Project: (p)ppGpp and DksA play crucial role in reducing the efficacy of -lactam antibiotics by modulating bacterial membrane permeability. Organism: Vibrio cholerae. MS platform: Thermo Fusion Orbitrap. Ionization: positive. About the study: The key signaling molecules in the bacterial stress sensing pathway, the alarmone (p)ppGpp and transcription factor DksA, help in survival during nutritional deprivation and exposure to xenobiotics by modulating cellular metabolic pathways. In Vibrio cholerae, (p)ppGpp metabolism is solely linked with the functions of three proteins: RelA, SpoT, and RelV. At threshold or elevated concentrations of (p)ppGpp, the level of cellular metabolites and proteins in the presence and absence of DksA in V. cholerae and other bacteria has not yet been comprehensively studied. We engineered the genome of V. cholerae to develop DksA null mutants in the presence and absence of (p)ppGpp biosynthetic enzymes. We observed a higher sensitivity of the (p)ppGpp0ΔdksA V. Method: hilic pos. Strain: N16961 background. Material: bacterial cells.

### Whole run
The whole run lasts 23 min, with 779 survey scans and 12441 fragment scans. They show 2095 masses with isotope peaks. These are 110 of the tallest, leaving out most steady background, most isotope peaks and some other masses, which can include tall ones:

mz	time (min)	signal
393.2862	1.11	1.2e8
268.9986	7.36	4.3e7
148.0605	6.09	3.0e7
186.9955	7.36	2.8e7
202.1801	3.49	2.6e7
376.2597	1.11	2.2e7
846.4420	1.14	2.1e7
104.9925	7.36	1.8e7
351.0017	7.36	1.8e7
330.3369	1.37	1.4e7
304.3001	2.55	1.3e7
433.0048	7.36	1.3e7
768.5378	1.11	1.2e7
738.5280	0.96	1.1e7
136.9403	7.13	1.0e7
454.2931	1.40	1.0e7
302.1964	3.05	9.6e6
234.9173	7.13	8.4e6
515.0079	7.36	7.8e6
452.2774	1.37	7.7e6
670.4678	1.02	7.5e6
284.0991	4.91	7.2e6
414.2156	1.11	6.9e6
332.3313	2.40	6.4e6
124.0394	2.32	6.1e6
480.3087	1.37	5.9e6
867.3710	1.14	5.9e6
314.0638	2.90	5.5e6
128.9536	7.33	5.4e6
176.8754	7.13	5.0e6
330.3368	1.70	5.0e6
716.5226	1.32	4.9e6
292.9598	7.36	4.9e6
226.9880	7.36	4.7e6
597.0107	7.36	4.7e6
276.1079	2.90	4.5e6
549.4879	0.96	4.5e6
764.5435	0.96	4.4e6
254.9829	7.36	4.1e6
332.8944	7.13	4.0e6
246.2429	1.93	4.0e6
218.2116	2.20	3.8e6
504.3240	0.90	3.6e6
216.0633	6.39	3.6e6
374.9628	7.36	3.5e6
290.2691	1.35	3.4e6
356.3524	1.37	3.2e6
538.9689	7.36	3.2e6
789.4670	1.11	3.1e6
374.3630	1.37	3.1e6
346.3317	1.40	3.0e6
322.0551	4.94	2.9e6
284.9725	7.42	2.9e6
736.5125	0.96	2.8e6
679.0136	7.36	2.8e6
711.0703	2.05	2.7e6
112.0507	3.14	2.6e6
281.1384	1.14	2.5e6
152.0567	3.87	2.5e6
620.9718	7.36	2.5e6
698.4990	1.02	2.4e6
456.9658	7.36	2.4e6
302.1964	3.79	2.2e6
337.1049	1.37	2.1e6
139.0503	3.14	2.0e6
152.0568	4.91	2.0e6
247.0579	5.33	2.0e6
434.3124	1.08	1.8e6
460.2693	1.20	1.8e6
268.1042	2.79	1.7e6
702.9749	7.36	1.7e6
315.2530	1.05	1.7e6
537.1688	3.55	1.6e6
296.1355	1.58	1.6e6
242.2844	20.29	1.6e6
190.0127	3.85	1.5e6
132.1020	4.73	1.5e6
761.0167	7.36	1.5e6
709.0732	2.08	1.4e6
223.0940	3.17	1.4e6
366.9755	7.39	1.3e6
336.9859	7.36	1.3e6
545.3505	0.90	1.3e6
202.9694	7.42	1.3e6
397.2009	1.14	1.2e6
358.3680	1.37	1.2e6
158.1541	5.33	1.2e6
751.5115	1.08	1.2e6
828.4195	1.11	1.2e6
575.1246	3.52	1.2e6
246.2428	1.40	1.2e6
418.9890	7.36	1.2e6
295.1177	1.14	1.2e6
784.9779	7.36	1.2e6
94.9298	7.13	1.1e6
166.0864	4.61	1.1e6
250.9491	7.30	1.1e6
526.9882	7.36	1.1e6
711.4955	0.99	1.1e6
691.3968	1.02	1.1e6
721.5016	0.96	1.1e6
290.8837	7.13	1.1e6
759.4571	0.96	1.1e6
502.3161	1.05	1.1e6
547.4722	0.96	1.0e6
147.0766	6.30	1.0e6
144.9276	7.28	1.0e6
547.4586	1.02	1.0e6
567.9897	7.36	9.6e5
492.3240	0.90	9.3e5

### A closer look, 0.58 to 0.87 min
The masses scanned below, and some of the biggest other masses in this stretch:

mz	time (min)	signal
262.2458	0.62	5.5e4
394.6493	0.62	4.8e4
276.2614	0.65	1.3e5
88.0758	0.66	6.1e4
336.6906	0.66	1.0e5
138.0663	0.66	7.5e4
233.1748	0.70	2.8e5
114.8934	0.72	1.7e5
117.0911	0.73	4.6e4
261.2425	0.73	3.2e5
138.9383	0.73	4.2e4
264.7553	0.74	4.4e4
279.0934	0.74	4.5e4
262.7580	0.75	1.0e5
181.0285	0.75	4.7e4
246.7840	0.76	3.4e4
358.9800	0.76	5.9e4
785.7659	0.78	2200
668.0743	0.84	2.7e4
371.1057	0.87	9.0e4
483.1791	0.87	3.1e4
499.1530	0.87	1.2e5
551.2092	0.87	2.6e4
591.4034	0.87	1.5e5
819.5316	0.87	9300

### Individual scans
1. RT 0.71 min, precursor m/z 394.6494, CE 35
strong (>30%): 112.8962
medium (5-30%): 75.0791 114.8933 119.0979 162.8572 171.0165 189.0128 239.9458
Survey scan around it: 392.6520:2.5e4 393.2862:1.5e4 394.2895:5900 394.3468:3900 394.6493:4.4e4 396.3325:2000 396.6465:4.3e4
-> Reads as inorganic or metal-containing ion. Confidence 0.65.

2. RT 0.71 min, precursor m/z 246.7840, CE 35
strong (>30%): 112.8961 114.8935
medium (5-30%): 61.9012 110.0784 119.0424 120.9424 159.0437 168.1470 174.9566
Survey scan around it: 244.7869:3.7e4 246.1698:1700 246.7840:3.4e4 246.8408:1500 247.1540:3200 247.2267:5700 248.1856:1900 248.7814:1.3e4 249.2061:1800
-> Reads as inorganic or metal-containing ion. Confidence 0.65.

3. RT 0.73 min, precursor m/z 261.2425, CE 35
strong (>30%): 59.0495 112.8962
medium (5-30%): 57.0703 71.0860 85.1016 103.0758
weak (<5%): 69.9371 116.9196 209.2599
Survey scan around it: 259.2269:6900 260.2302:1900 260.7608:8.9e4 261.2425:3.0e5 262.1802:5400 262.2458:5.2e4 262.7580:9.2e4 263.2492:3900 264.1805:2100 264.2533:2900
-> Likely formula C15H32O3 ([M+H]+, ion C15H33O3+). Confidence 0.95. Class: Organooxygen compounds.
Chance of each structure for C15H32O3 [M+H]+:
  1-[2-(2-methoxyethoxy)ethoxy]decane, CCCCCCCCCCOCCOCCOC: 0.45
  not listed: 0.55
Peak assignments:
  103.0758: C5H11O2+
  85.1016: C6H13+
  71.0860: C5H11+
  59.0495: C3H7O+
  57.0703: C4H9+

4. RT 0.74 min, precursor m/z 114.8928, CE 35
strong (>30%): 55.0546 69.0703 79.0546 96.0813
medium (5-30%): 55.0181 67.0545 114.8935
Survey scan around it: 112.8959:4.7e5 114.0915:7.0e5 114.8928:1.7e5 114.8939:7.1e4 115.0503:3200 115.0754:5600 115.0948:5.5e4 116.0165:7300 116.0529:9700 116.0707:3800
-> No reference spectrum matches. No formula scored well.

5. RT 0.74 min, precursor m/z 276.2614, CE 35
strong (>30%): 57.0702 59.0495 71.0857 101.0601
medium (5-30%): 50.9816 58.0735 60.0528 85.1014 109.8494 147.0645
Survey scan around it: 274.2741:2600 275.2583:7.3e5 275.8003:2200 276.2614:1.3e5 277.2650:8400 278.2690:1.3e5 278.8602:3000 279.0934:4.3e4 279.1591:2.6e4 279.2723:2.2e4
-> Likely formula C16H34O3 ([M+H]+, ion C16H35O3+). The selected precursor is its M+1 isotope peak. Confidence 0.91.

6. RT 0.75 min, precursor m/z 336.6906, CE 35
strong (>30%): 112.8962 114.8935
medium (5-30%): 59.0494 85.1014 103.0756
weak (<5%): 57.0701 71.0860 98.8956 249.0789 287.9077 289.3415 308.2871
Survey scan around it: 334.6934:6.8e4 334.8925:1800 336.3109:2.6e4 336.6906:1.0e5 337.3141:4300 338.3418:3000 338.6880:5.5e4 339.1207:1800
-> Reads as inorganic or metal-containing ion. Confidence 0.80.

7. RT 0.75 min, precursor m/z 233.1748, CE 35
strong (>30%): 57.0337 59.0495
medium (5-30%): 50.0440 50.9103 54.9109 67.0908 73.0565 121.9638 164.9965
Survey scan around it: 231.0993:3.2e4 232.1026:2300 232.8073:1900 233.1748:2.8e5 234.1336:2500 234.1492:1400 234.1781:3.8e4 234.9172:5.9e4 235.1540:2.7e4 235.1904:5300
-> Tentative composition C12H25O4+. Confidence 0.88.
Chance of each structure for C12H26O5 [M+H-H2O]+:
  Tetrapropylene glycol, CC(O)COC(C)COC(C)COC(C)CO: 0.20
  not listed: 0.80
Peak assignments:
  59.0495: C3H7O+
  57.0337: C3H5O+

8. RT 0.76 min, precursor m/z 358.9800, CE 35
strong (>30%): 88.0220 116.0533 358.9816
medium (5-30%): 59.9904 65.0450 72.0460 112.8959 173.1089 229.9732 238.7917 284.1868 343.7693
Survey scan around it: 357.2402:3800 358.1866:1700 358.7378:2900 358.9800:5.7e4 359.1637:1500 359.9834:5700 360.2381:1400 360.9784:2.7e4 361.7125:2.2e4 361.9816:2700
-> Reads as aluminium adduct ion (AlC15H8O7S+). Confidence 0.62.

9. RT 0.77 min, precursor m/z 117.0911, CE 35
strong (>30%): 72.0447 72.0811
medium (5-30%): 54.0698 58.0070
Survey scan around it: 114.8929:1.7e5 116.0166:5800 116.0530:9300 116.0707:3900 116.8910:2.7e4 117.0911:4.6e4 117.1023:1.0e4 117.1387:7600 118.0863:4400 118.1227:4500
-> Composition C6H13O2+; not identified further. May be an in-source fragment. Much of the strong signal is not assigned to this ion. The spectrum may be mixed.

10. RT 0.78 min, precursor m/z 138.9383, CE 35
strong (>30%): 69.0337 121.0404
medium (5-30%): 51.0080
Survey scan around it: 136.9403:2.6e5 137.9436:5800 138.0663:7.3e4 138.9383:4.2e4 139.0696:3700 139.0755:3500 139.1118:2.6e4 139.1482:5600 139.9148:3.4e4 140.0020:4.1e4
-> Tentative composition C4HClNaS+. This scan alone may not settle the call. Much of the strong signal is not assigned to this ion. The spectrum may be mixed.

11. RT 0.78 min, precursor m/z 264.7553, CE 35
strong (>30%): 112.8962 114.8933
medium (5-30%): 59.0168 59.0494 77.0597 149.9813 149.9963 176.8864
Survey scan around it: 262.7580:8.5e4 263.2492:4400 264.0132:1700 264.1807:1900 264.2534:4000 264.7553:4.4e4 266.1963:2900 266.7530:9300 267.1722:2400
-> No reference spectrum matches. No formula scored well.

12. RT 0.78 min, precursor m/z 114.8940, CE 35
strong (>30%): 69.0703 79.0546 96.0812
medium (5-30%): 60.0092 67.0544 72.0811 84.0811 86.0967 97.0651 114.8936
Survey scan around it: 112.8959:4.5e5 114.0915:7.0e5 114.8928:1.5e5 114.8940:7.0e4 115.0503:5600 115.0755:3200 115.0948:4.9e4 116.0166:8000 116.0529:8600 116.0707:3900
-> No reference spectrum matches. No formula scored well.

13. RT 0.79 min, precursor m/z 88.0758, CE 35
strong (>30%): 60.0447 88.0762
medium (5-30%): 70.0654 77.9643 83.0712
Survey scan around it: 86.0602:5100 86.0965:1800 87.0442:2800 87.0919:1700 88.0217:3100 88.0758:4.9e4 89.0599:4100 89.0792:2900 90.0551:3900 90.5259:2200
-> Likely formula C4H9NO ([M+H]+, ion C4H10NO+). Confidence 0.83.
Peak assignments:
  88.0762: C4H10NO+ (precursor)
  70.0654: C4H8N+
  60.0447: C2H6NO+

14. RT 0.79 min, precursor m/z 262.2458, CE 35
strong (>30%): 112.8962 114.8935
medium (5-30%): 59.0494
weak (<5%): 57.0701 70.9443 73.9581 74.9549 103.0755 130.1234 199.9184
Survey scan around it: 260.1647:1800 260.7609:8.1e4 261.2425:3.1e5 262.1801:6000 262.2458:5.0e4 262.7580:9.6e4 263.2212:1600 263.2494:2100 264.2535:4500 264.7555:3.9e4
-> Composition C15H33O3+; not identified further. The selected precursor is its M+1 isotope peak. The spectrum may be mixed.

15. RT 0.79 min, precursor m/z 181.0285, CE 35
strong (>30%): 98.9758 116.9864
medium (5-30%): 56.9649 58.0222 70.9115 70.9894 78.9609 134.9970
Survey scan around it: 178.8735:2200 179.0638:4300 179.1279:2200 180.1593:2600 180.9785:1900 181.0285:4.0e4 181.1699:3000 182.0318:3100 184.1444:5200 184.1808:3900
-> Reads as inorganic or metal-containing ion. Confidence 0.80.

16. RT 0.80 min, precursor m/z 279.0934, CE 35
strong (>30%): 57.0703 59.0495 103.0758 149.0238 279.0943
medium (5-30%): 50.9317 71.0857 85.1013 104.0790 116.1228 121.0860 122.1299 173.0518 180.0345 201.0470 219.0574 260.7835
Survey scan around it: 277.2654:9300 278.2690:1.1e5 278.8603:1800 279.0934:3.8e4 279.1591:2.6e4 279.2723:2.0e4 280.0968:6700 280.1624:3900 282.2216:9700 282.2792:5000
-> Tentative composition C18H16OP+. The spectrum may be mixed.

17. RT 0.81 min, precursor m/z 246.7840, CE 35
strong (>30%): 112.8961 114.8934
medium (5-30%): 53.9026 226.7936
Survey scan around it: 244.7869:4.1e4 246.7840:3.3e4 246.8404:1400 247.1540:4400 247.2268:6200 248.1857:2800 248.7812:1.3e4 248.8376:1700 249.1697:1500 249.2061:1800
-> Reads as inorganic or metal-containing ion. Confidence 0.65.

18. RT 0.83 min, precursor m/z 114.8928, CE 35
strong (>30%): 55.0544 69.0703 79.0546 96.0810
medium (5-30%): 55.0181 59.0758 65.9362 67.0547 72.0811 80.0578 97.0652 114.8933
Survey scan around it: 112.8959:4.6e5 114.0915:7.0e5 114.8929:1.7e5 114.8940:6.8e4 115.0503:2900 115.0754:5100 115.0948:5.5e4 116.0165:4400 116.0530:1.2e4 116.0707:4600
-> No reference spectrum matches. No formula scored well.

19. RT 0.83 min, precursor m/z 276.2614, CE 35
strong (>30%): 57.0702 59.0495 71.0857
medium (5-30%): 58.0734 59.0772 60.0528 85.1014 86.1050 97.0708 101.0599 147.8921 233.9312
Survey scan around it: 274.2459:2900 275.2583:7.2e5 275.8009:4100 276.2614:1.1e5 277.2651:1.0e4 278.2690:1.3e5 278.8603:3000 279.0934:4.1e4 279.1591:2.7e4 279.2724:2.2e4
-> Likely formula C16H34O3 ([M+H]+, ion C16H35O3+). The selected precursor is its M+1 isotope peak. Confidence 0.92.

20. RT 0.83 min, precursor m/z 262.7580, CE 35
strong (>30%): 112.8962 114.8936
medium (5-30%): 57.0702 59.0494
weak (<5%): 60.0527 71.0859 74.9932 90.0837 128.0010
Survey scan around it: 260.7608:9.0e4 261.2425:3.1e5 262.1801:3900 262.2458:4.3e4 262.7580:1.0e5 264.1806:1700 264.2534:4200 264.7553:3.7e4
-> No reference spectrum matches. No formula scored well.

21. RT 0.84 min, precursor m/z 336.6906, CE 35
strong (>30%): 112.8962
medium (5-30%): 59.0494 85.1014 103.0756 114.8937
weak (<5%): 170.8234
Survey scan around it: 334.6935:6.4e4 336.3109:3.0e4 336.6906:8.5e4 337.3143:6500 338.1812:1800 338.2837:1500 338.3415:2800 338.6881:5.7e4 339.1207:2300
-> Reads as inorganic or metal-containing ion. Confidence 0.80.

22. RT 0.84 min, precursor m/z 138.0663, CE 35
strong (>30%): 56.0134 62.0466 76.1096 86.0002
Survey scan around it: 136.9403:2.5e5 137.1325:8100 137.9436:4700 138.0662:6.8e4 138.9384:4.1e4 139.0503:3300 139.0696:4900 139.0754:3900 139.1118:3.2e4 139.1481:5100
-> Composition C6H8N3O+; not identified further.

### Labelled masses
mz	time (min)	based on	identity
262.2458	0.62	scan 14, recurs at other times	perhaps an isotope peak of C15H33O3+ (perhaps background, or a peak's tail)
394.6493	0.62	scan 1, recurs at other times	probably an inorganic or metal-containing ion (perhaps background, or a peak's tail)
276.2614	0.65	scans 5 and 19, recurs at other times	perhaps an isotope peak of C16H35O3+ (perhaps background, or a peak's tail)
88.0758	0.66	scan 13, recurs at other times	probably C4H9NO [M+H]+ (perhaps background, or a peak's tail)
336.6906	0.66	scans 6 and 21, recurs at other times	probably an inorganic or metal-containing ion (perhaps background, or a peak's tail)
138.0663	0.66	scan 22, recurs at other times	probably C6H8N3O+ (perhaps background, or a peak's tail)
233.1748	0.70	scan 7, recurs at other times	tentatively C12H25O4+ (perhaps background, or a peak's tail)
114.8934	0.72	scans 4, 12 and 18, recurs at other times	no label (perhaps background, or a peak's tail)
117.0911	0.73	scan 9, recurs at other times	probably C6H13O2+ (the spectrum may be mixed) (perhaps background, or a peak's tail)
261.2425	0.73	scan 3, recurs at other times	probably C15H32O3 [M+H]+ (perhaps background, or a peak's tail)
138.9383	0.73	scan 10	tentatively C4HClNaS+ (the spectrum may be mixed)
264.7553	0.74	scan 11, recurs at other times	no label (perhaps background, or a peak's tail)
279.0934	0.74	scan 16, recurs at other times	tentatively C18H16OP+ (the spectrum may be mixed) (perhaps background, or a peak's tail)
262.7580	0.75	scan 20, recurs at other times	no label (perhaps background, or a peak's tail)
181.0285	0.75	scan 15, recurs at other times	probably an inorganic or metal-containing ion (perhaps background, or a peak's tail)
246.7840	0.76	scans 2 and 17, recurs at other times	probably an inorganic or metal-containing ion (perhaps background, or a peak's tail)
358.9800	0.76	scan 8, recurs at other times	probably an aluminium adduct ion (perhaps background, or a peak's tail)
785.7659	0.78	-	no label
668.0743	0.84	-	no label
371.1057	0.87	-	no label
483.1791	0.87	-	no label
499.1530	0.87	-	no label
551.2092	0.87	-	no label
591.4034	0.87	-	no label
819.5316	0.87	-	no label